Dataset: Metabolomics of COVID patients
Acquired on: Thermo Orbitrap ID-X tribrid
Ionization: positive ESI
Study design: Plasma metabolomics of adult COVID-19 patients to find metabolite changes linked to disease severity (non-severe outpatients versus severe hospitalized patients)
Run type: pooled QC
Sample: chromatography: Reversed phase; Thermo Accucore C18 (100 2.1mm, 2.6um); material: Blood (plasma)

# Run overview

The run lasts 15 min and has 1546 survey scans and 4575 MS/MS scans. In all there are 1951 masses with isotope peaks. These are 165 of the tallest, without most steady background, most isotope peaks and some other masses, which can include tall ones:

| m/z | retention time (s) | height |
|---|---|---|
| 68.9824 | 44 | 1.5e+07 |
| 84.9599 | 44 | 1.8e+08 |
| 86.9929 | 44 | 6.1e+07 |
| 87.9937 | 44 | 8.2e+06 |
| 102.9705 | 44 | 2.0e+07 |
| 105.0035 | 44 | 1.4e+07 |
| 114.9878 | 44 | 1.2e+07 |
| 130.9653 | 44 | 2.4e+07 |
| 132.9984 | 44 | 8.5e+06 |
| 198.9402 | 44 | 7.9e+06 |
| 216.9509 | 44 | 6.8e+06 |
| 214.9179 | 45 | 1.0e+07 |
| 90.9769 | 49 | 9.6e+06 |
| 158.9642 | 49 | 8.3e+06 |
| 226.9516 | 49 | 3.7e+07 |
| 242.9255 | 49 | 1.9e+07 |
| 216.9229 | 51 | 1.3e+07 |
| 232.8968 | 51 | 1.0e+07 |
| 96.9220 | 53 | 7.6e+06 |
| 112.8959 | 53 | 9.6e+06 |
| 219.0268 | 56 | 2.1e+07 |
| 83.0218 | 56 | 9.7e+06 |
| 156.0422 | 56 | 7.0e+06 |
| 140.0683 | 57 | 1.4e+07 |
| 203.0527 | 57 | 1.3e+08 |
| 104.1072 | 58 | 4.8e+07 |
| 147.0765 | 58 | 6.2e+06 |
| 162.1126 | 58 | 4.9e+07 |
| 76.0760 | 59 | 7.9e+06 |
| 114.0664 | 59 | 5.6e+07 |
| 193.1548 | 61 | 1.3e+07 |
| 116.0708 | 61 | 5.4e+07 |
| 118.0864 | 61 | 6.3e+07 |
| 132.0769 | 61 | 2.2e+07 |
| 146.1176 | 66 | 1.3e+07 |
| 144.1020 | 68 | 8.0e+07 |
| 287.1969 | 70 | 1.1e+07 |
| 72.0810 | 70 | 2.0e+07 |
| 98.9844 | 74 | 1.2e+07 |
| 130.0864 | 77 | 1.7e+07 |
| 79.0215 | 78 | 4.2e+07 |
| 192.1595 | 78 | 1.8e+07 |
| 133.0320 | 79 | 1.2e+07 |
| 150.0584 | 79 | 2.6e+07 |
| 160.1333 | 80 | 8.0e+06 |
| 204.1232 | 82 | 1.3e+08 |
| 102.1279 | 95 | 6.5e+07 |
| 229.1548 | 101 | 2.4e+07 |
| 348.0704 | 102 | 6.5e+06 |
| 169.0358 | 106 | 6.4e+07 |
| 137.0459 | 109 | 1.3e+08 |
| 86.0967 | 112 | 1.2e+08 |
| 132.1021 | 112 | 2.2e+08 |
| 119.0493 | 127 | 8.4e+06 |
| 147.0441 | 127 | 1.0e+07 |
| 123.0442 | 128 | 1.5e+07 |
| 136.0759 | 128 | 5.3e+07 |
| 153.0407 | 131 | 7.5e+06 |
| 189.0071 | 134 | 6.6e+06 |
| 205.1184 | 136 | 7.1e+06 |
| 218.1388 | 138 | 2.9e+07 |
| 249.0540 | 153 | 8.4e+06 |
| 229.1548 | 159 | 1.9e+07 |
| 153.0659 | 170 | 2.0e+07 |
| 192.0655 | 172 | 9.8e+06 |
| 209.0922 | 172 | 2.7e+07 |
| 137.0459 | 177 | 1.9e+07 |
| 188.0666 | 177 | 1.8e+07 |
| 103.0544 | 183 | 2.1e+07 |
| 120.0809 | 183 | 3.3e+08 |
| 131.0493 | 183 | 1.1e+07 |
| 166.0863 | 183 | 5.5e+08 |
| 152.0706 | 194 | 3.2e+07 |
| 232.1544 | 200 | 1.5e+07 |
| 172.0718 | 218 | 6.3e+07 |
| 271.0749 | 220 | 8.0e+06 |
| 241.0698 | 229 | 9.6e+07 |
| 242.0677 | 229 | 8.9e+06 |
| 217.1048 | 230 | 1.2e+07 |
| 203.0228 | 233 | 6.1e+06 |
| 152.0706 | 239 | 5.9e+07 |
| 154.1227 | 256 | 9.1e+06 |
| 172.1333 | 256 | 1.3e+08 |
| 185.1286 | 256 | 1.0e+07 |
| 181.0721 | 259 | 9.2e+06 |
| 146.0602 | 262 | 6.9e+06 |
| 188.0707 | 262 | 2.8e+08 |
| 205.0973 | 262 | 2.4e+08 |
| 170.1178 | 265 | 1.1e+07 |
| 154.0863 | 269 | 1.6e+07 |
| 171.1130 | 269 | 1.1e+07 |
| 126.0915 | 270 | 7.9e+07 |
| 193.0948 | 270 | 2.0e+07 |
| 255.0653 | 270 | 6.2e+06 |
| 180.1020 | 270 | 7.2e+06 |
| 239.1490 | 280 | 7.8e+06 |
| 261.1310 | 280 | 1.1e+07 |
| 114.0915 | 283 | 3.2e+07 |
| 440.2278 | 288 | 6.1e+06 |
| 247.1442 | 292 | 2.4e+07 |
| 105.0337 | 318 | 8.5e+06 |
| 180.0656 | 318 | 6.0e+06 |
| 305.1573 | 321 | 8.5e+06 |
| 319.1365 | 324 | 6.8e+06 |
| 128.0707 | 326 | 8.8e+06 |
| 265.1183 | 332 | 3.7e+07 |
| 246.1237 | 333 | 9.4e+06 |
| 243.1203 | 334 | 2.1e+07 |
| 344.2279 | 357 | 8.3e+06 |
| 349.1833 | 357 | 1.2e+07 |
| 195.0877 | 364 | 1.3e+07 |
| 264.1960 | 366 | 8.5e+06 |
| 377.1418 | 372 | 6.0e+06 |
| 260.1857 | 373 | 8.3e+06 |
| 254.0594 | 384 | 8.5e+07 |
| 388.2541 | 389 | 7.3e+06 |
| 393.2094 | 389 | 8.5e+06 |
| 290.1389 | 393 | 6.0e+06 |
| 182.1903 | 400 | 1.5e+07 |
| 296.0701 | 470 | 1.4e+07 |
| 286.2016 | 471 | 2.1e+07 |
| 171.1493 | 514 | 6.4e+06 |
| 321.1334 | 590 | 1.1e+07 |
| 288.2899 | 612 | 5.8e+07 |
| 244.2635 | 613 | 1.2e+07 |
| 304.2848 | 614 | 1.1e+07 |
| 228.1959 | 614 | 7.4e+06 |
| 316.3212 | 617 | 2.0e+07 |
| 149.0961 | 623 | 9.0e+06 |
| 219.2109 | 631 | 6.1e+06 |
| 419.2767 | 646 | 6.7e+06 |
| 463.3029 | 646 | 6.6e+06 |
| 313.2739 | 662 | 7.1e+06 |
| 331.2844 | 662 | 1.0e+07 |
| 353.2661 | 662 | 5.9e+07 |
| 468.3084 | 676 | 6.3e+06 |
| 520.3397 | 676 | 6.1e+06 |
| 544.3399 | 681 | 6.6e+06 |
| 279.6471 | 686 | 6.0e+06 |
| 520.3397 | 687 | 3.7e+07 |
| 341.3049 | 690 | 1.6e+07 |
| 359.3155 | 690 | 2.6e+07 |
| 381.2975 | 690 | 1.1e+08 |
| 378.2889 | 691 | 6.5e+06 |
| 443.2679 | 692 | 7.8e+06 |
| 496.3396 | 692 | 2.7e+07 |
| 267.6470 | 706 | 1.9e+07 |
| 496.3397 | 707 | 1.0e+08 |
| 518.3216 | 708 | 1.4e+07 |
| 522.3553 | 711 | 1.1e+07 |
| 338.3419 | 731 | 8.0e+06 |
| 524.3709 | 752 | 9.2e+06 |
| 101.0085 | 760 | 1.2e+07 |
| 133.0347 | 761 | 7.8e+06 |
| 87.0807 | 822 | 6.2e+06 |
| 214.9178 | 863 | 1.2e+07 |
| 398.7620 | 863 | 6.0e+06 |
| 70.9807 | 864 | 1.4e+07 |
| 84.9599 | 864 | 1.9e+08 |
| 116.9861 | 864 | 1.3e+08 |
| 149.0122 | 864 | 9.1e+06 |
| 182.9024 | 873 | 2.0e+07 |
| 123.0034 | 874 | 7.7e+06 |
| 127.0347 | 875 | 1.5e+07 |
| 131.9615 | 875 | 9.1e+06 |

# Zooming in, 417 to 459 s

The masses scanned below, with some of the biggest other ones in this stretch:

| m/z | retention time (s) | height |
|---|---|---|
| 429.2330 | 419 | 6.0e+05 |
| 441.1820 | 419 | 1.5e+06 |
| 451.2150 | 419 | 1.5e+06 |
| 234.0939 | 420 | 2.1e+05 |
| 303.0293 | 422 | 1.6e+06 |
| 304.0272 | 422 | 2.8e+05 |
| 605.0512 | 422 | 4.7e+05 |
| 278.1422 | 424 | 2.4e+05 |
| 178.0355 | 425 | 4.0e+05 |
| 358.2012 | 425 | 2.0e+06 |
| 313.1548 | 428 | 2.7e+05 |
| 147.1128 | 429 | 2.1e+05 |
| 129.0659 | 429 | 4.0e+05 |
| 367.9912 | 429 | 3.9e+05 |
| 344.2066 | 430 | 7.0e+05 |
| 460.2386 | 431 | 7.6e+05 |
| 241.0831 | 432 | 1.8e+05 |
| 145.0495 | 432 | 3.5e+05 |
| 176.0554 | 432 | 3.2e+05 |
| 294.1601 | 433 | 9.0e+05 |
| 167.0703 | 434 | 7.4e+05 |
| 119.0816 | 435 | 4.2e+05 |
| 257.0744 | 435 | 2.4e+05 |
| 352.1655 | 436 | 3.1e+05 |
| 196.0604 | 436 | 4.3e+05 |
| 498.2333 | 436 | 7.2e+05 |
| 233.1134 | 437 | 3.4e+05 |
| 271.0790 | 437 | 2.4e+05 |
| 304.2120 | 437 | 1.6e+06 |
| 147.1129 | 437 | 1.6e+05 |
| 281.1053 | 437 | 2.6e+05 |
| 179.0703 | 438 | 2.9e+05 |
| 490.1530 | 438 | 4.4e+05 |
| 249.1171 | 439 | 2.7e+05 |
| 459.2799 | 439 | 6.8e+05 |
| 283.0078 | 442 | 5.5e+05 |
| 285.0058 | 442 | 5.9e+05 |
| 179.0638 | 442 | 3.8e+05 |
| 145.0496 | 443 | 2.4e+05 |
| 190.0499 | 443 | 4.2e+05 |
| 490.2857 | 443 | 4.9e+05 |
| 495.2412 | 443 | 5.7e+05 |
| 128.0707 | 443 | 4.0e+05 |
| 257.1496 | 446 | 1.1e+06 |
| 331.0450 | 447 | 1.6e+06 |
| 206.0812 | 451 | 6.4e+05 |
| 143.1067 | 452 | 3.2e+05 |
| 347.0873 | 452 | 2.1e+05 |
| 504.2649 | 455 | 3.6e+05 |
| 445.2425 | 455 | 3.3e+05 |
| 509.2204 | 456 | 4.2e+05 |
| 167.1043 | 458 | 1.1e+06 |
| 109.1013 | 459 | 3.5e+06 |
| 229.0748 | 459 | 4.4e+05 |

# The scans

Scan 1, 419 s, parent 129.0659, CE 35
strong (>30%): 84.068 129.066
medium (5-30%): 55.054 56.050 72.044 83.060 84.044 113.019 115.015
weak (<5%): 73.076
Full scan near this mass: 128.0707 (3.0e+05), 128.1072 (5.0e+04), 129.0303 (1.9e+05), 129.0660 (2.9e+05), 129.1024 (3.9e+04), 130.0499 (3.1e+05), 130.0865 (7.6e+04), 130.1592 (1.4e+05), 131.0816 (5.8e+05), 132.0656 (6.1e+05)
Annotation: The ion is C5H9N2O2+. (p = 0.98).
Fragment ions: 129.066 C5H9N2O2+ (precursor); 84.044 C4H6NO+ (CH3NO lost); 83.060 C4H7N2+ (CH2O2 lost); 73.076 C3H9N2+ (C2O2 lost); 72.044 C3H6NO+ (C2H3NO lost); 56.050 C3H6N+ (C2H3NO2 lost); 55.054 C4H7+ (CH2N2O2 lost)

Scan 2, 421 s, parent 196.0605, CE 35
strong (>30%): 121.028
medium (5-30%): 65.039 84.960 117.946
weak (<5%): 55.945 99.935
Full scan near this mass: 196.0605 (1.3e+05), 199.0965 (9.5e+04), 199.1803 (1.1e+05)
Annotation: The ion is C9H10NO4+. (p = 1.00).
Fragment ions: 121.028 C7H5O2+ (C2H5NO2 lost); 65.039 C5H5+ (C4H5NO4 lost)

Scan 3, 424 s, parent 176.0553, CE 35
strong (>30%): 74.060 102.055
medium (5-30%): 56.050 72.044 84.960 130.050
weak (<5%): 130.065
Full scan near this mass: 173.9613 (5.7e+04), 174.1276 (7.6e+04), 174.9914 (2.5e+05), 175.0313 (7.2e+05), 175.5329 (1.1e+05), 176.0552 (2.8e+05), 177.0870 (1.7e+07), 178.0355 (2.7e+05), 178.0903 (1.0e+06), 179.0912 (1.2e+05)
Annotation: The ion is C6H10NO5+. (p = 1.00). Likely class: Carboxylic acids and derivatives.
Fragment ions: 130.050 C5H8NO3+ (CH2O2 lost); 102.055 C4H8NO2+ (C2H2O3 lost); 74.060 C3H8NO+ (C3H2O4 lost); 72.044 C3H6NO+ (C3H4O4 lost); 56.050 C3H6N+ (C3H4O5 lost)

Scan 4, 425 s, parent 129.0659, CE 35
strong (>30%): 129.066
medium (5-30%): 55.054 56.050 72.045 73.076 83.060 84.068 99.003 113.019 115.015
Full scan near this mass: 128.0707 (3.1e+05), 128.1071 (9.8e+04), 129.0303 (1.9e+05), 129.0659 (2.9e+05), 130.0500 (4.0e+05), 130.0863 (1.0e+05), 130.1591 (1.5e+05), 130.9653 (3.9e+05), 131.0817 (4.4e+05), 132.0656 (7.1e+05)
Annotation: The ion is C5H9N2O2+. (p = 0.98).
Fragment ions: 129.066 C5H9N2O2+ (precursor); 83.060 C4H7N2+ (CH2O2 lost); 73.076 C3H9N2+ (C2O2 lost); 72.045 C3H6NO+ (C2H3NO lost); 56.050 C3H6N+ (C2H3NO2 lost); 55.054 C4H7+ (CH2N2O2 lost)

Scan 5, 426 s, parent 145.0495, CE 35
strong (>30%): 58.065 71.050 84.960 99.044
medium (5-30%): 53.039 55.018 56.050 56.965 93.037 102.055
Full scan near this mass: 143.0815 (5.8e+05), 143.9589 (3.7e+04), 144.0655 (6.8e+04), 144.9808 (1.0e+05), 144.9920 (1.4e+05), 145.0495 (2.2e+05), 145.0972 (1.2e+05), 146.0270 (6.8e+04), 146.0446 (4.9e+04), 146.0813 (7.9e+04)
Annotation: The ion is C6H9O4+. (p = 1.00).
Fragment ions: 99.044 C5H7O2+ (CH2O2 lost); 71.050 C4H7O+ (C2H2O3 lost); 55.018 C3H3O+ (C3H6O3 lost); 53.039 C4H5+ (C2H4O4 lost)

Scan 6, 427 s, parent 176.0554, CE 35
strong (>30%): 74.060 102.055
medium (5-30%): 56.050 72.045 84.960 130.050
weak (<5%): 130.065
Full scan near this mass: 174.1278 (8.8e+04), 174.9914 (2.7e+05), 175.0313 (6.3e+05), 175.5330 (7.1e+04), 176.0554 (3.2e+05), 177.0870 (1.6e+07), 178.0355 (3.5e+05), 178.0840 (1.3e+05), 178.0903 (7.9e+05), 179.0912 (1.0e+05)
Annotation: The ion is C6H10NO5+. (p = 1.00). Likely class: Carboxylic acids and derivatives.
Fragment ions: 130.050 C5H8NO3+ (CH2O2 lost); 102.055 C4H8NO2+ (C2H2O3 lost); 74.060 C3H8NO+ (C3H2O4 lost); 72.045 C3H6NO+ (C3H4O4 lost); 56.050 C3H6N+ (C3H4O5 lost)

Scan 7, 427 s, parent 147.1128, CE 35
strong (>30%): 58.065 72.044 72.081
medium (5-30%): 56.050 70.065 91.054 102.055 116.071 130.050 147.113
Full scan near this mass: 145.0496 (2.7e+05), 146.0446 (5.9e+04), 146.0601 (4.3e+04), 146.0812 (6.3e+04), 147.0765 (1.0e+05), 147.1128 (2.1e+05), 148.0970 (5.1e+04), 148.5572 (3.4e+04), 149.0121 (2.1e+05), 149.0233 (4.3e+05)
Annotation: The ion is C6H15N2O2+. (p = 1.00).
Fragment ions: 147.113 C6H15N2O2+ (precursor); 116.071 C5H10NO2+ (CH5N lost); 102.055 C4H8NO2+ (C2H7N lost); 72.081 C4H10N+ (C2H5NO2 lost); 72.044 C3H6NO+ (C3H9NO lost); 70.065 C4H8N+ (C2H7NO2 lost); 58.065 C3H8N+ (C3H7NO2 lost); 56.050 C3H6N+ (C3H9NO2 lost)

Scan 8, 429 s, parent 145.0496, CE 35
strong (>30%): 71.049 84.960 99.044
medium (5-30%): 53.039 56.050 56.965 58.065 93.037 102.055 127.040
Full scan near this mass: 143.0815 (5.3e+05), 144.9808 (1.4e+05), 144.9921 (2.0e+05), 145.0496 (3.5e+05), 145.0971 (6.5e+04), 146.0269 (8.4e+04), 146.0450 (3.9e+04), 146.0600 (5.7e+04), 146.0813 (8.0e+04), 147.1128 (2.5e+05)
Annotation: The ion is C6H9O4+. (p = 1.00).
Fragment ions: 127.040 C6H7O3+ (H2O lost); 99.044 C5H7O2+ (CH2O2 lost); 71.049 C4H7O+ (C2H2O3 lost); 53.039 C4H5+ (C2H4O4 lost)

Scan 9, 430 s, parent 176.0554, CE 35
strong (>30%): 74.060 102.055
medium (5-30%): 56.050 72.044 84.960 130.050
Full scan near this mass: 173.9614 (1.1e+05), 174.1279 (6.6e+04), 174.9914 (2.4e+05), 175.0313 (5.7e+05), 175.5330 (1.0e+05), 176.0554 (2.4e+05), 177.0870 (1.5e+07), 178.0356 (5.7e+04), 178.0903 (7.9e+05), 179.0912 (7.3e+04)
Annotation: The ion is C6H10NO5+. (p = 1.00). Likely class: Carboxylic acids and derivatives.
Fragment ions: 130.050 C5H8NO3+ (CH2O2 lost); 102.055 C4H8NO2+ (C2H2O3 lost); 74.060 C3H8NO+ (C3H2O4 lost); 72.044 C3H6NO+ (C3H4O4 lost); 56.050 C3H6N+ (C3H4O5 lost)

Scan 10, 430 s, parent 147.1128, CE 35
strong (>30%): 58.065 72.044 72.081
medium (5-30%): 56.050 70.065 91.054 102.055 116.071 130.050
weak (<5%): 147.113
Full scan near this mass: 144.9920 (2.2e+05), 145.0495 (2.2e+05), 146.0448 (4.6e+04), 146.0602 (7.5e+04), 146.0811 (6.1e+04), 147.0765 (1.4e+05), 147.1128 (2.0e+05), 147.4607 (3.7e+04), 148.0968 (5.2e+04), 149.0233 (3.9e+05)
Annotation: The ion is C6H15N2O2+. (p = 1.00).
Fragment ions: 147.113 C6H15N2O2+ (precursor); 116.071 C5H10NO2+ (CH5N lost); 102.055 C4H8NO2+ (C2H7N lost); 72.081 C4H10N+ (C2H5NO2 lost); 72.044 C3H6NO+ (C3H9NO lost); 70.065 C4H8N+ (C2H7NO2 lost); 58.065 C3H8N+ (C3H7NO2 lost); 56.050 C3H6N+ (C3H9NO2 lost)

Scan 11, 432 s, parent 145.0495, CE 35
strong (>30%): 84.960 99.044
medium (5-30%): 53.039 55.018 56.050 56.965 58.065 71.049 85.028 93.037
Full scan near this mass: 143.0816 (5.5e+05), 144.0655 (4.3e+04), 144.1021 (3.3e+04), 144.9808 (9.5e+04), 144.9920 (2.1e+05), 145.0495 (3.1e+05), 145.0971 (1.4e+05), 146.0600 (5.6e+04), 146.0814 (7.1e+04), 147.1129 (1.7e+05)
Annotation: The ion is C6H9O4+. (p = 1.00).
Fragment ions: 99.044 C5H7O2+ (CH2O2 lost); 85.028 C4H5O2+ (C2H4O2 lost); 71.049 C4H7O+ (C2H2O3 lost); 55.018 C3H3O+ (C3H6O3 lost); 53.039 C4H5+ (C2H4O4 lost)

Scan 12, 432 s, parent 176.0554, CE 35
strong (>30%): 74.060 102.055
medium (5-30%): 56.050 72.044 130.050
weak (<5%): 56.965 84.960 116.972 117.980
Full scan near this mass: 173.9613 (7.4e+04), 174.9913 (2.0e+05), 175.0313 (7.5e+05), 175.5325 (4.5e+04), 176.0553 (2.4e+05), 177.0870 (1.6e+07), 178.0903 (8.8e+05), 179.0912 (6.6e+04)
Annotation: The ion is C6H10NO5+. (p = 1.00). Likely class: Carboxylic acids and derivatives.
Fragment ions: 130.050 C5H8NO3+ (CH2O2 lost); 102.055 C4H8NO2+ (C2H2O3 lost); 74.060 C3H8NO+ (C3H2O4 lost); 72.044 C3H6NO+ (C3H4O4 lost); 56.050 C3H6N+ (C3H4O5 lost)

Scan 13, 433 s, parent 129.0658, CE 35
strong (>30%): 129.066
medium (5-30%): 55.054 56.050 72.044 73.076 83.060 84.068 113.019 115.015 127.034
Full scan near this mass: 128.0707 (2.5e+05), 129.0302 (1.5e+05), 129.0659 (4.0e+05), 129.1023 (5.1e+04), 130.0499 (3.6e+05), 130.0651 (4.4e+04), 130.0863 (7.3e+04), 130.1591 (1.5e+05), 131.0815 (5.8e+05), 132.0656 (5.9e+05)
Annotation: The ion is C5H9N2O2+. (p = 0.98).
Fragment ions: 129.066 C5H9N2O2+ (precursor); 83.060 C4H7N2+ (CH2O2 lost); 73.076 C3H9N2+ (C2O2 lost); 72.044 C3H6NO+ (C2H3NO lost); 56.050 C3H6N+ (C2H3NO2 lost); 55.054 C4H7+ (CH2N2O2 lost)

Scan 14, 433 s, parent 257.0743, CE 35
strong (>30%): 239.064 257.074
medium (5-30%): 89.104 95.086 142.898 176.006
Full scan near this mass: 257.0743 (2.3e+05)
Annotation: The ion is C8H14N2NaO6+. Possibly formed in the source. (p = 0.91).
Fragment ions: 257.074 C8H14N2NaO6+ (precursor); 239.064 C8H12N2NaO5+ (H2O lost); 95.086 C7H11+ (CH3N2NaO6 lost)

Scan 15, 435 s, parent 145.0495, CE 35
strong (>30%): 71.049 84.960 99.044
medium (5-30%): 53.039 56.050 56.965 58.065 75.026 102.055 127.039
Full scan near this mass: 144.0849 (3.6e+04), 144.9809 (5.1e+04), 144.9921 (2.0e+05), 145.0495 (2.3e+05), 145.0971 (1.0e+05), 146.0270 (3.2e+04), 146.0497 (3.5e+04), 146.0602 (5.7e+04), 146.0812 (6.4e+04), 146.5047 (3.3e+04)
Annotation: The ion is C6H9O4+. (p = 1.00).
Fragment ions: 127.039 C6H7O3+ (H2O lost); 99.044 C5H7O2+ (CH2O2 lost); 71.049 C4H7O+ (C2H2O3 lost); 53.039 C4H5+ (C2H4O4 lost)

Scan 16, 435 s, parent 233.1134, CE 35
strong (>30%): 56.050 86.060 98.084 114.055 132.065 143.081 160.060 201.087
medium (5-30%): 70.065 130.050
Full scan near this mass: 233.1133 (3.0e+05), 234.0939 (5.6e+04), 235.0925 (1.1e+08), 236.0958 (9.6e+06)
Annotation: Tentative composition C9H17N2O5+. (p = 0.78).
Fragment ions: 201.087 C8H13N2O4+ (CH4O lost); 160.060 C6H10NO4+ (C3H7NO lost); 143.081 C6H11N2O2+ (C3H6O3 lost); 132.065 C5H10NO3+ (C4H7NO2 lost); 130.050 C5H8NO3+ (C4H9NO2 lost); 114.055 C5H8NO2+ (C4H9NO3 lost); 86.060 C4H8NO+ (C5H9NO4 lost); 70.065 C4H8N+ (C5H9NO5 lost); 56.050 C3H6N+ (C6H11NO5 lost)

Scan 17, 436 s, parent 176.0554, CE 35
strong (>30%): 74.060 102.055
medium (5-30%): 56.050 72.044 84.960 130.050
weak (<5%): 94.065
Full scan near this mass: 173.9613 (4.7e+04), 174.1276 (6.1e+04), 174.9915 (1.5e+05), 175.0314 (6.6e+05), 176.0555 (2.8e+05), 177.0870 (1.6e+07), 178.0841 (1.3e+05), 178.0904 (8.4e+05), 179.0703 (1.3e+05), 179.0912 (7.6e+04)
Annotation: The ion is C6H10NO5+. (p = 1.00). Likely class: Carboxylic acids and derivatives.
Fragment ions: 130.050 C5H8NO3+ (CH2O2 lost); 102.055 C4H8NO2+ (C2H2O3 lost); 74.060 C3H8NO+ (C3H2O4 lost); 72.044 C3H6NO+ (C3H4O4 lost); 56.050 C3H6N+ (C3H4O5 lost)

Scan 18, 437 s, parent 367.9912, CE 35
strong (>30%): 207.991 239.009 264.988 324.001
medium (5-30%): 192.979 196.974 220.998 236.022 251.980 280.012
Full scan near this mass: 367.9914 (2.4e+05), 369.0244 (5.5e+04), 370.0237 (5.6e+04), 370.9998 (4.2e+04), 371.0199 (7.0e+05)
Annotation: Probably not a sample metabolite as such: iron adduct ion, FeC9H14NO11+. (p = 0.84)

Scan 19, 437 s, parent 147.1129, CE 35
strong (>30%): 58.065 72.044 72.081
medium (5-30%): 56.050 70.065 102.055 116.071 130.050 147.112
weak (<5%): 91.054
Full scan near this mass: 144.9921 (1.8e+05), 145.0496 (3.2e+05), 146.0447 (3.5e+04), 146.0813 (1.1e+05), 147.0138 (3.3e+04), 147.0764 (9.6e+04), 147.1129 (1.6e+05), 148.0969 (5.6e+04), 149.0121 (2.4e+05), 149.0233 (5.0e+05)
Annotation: The ion is C6H15N2O2+. (p = 1.00).
Fragment ions: 147.112 C6H15N2O2+ (precursor); 116.071 C5H10NO2+ (CH5N lost); 102.055 C4H8NO2+ (C2H7N lost); 72.081 C4H10N+ (C2H5NO2 lost); 72.044 C3H6NO+ (C3H9NO lost); 70.065 C4H8N+ (C2H7NO2 lost); 58.065 C3H8N+ (C3H7NO2 lost); 56.050 C3H6N+ (C3H9NO2 lost)

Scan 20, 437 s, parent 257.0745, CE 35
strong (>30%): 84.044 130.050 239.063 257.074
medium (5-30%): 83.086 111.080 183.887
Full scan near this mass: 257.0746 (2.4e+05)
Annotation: Tentative composition C8H14N2NaO6+. This ion alone may not settle the call. (p = 0.83).
Fragment ions: 257.074 C8H14N2NaO6+ (precursor); 239.063 C8H12N2NaO5+ (H2O lost); 130.050 C5H8NO3+ (C3H6NNaO3 lost); 111.080 C7H11O+ (CH3N2NaO5 lost); 84.044 C4H6NO+ (C4H8NNaO5 lost); 83.086 C6H11+ (C2H3N2NaO6 lost)

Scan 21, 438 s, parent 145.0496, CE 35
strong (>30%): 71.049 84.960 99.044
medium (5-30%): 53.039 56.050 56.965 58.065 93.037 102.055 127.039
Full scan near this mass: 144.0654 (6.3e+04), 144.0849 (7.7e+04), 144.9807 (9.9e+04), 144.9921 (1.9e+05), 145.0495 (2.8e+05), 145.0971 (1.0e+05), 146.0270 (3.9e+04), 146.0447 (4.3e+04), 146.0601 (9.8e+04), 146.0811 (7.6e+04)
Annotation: The ion is C6H9O4+. (p = 1.00).
Fragment ions: 127.039 C6H7O3+ (H2O lost); 99.044 C5H7O2+ (CH2O2 lost); 71.049 C4H7O+ (C2H2O3 lost); 53.039 C4H5+ (C2H4O4 lost)

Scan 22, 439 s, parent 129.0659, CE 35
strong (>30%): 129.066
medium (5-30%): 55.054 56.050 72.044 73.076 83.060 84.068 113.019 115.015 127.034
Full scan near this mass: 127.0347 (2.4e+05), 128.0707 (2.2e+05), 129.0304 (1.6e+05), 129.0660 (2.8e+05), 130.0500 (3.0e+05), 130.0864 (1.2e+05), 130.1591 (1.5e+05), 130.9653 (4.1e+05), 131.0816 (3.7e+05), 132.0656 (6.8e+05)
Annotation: The ion is C5H9N2O2+. (p = 0.98).
Fragment ions: 129.066 C5H9N2O2+ (precursor); 83.060 C4H7N2+ (CH2O2 lost); 73.076 C3H9N2+ (C2O2 lost); 72.044 C3H6NO+ (C2H3NO lost); 56.050 C3H6N+ (C2H3NO2 lost); 55.054 C4H7+ (CH2N2O2 lost)

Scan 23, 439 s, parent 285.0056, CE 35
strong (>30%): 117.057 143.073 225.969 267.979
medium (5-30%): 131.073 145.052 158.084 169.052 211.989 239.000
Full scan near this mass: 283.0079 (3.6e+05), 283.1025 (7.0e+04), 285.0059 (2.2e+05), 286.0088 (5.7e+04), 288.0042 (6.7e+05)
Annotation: Tentative composition C11H12BrN2O2+. What was isolated is the M+2 isotope of that ion.

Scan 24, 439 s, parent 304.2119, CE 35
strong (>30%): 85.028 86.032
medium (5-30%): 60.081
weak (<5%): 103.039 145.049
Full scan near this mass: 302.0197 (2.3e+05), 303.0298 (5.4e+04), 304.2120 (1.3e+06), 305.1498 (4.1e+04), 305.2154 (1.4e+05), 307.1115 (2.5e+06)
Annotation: CAR 8:0;O, C15H29NO5, [M+H]+; acylcarnitine by its class-specific fragments. The places of the oxygens and of any double bond are not determined.
Fragment ions: 145.049 C6H9O4+ (C9H21NO lost); 103.039 C4H7O3+; 85.028 C4H5O2+; 60.081 C3H10N+

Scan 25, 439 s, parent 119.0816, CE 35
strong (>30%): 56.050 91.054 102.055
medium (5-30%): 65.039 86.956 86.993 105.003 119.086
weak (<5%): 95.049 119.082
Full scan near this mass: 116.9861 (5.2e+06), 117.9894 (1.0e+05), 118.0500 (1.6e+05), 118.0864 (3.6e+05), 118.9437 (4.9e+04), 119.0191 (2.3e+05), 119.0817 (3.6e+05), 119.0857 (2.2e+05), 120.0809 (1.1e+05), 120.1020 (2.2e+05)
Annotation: Ion C4H11N2O2+, likely [M+H]+ of C4H10N2O2; structure open. (p = 0.80) Likely class: Carboxylic acids and derivatives. The spectrum may be mixed.
Fragment ions: 119.082 C4H11N2O2+ (precursor); 102.055 C4H8NO2+ (NH3 lost); 56.050 C3H6N+ (CH5NO2 lost)
Candidates for C4H10N2O2 [M+H]+, with the chance of each: 2,4-Diaminobutyric acid, NCCC(N)C(=O)O (47%); N-(2-Aminoethyl)glycine, NCCNCC(=O)O (15%); 2,3-diaminobutanoic acid, CC(N)C(N)C(=O)O (3%); not listed (35%)

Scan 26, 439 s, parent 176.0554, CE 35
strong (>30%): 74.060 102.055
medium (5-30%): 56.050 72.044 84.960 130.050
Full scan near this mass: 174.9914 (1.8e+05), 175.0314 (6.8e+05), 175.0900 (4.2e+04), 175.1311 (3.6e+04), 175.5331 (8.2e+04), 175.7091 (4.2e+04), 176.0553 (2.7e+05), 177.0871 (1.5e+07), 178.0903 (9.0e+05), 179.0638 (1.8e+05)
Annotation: The ion is C6H10NO5+. (p = 1.00). Likely class: Carboxylic acids and derivatives.
Fragment ions: 130.050 C5H8NO3+ (CH2O2 lost); 102.055 C4H8NO2+ (C2H2O3 lost); 74.060 C3H8NO+ (C3H2O4 lost); 72.044 C3H6NO+ (C3H4O4 lost); 56.050 C3H6N+ (C3H4O5 lost)

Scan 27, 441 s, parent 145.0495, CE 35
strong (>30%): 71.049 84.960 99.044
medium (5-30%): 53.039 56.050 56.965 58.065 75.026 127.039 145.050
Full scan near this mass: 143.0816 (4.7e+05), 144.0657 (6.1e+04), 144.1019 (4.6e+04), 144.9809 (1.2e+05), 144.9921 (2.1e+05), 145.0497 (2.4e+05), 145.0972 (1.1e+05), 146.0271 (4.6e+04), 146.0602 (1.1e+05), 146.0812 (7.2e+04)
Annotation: The ion is C6H9O4+. (p = 1.00).
Fragment ions: 145.050 C6H9O4+ (precursor); 127.039 C6H7O3+ (H2O lost); 99.044 C5H7O2+ (CH2O2 lost); 71.049 C4H7O+ (C2H2O3 lost); 53.039 C4H5+ (C2H4O4 lost)

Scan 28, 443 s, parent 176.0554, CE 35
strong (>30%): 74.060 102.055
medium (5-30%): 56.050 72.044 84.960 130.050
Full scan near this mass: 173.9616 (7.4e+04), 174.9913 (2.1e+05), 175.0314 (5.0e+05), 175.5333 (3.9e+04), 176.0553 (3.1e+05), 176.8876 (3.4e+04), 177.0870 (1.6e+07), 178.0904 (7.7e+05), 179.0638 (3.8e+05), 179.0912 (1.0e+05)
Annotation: The ion is C6H10NO5+. (p = 1.00). Likely class: Carboxylic acids and derivatives.
Fragment ions: 130.050 C5H8NO3+ (CH2O2 lost); 102.055 C4H8NO2+ (C2H2O3 lost); 74.060 C3H8NO+ (C3H2O4 lost); 72.044 C3H6NO+ (C3H4O4 lost); 56.050 C3H6N+ (C3H4O5 lost)

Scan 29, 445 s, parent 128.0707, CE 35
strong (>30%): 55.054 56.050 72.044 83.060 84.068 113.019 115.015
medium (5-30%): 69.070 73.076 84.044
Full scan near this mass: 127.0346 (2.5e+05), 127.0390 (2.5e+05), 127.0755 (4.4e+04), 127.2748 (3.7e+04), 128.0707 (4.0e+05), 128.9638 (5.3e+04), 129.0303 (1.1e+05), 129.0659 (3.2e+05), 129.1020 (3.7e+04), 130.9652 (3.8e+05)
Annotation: Tentative composition C6H10NO2+. Much of the strong signal is not assigned to this ion.

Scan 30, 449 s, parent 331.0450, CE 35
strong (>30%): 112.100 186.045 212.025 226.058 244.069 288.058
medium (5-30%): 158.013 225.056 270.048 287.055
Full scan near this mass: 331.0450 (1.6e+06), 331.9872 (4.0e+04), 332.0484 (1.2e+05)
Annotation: Probably not a sample metabolite as such: calcium adduct ion, CaC10H15N2O8+. A better scan would help confirm this. (p = 0.70)

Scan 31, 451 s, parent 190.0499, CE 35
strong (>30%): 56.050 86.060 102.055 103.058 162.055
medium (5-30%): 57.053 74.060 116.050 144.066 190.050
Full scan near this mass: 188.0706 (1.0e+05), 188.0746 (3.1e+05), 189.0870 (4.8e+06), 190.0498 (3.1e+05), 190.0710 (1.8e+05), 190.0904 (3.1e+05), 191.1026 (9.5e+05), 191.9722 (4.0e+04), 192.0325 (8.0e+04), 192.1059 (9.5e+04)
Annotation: Ion C10H8NO3+, likely [M+H]+ of C10H7NO3; structure open. The spectrum may be mixed.

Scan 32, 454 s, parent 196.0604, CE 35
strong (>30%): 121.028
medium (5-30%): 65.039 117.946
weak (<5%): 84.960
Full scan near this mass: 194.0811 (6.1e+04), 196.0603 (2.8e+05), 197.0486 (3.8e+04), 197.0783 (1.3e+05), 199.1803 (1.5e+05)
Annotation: The ion is C9H10NO4+. (p = 1.00).
Fragment ions: 121.028 C7H5O2+ (C2H5NO2 lost); 65.039 C5H5+ (C4H5NO4 lost)

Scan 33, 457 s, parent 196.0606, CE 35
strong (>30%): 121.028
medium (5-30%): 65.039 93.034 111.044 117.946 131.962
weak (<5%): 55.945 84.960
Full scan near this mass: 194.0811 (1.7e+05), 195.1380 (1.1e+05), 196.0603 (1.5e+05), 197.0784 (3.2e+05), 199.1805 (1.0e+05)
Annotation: Tentative composition C9H10NO4+. This spectrum alone may not be enough to confirm it. (p = 0.73).
Fragment ions: 121.028 C7H5O2+ (C2H5NO2 lost); 111.044 C6H7O2+ (C3H3NO2 lost); 93.034 C6H5O+ (C3H5NO3 lost); 65.039 C5H5+ (C4H5NO4 lost)

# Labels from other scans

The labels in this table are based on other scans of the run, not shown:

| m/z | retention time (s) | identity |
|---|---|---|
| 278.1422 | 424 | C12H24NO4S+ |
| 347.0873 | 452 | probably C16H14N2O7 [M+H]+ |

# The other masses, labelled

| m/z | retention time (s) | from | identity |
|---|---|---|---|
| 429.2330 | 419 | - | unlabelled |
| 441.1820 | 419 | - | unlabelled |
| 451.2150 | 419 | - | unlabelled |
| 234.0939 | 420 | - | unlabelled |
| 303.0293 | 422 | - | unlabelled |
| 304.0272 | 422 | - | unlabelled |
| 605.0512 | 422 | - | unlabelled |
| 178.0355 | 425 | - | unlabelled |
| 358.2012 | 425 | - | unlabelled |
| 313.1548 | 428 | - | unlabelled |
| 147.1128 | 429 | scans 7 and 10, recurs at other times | C6H15N2O2+ (perhaps background, or a peak's tail) |
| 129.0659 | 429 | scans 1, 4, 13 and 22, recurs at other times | C5H9N2O2+ (perhaps background, or a peak's tail) |
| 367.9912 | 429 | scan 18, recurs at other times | probably an iron adduct ion (perhaps background, or a peak's tail) |
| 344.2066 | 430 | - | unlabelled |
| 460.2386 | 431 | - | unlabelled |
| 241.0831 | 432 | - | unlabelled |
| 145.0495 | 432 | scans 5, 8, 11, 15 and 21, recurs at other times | C6H9O4+ (perhaps background, or a peak's tail) |
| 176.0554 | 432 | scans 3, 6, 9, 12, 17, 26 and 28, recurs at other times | C6H10NO5+ (perhaps background, or a peak's tail) |
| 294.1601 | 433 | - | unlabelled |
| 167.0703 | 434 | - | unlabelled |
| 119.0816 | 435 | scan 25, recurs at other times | probably C4H10N2O2 [M+H]+ (the spectrum may be mixed) (perhaps background, or a peak's tail) |
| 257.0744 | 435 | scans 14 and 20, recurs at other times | probably C8H14N2NaO6+ (perhaps background, or a peak's tail) |
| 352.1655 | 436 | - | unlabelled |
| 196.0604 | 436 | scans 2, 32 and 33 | C9H10NO4+ |
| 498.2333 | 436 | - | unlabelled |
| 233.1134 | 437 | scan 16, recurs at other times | tentatively C9H17N2O5+ (perhaps background, or a peak's tail) |
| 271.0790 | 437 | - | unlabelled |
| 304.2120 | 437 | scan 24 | CAR 8:0;O, C15H29NO5 [M+H]+ |
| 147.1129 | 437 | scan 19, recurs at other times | C6H15N2O2+ (perhaps background, or a peak's tail) |
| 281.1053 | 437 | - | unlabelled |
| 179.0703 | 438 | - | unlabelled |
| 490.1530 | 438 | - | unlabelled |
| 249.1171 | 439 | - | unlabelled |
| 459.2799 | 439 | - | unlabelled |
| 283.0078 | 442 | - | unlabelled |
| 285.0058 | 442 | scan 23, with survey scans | probably an isotope peak of 283.0078 |
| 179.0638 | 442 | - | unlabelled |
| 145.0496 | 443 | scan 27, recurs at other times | C6H9O4+ (perhaps background, or a peak's tail) |
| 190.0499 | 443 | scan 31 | probably C10H7NO3 [M+H]+ (the spectrum may be mixed) |
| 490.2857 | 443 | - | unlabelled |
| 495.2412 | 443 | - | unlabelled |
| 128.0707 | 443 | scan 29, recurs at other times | tentatively C6H10NO2+ (the spectrum may be mixed) (perhaps background, or a peak's tail) |
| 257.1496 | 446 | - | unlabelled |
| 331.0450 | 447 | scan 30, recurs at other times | probably a calcium adduct ion (perhaps background, or a peak's tail) |
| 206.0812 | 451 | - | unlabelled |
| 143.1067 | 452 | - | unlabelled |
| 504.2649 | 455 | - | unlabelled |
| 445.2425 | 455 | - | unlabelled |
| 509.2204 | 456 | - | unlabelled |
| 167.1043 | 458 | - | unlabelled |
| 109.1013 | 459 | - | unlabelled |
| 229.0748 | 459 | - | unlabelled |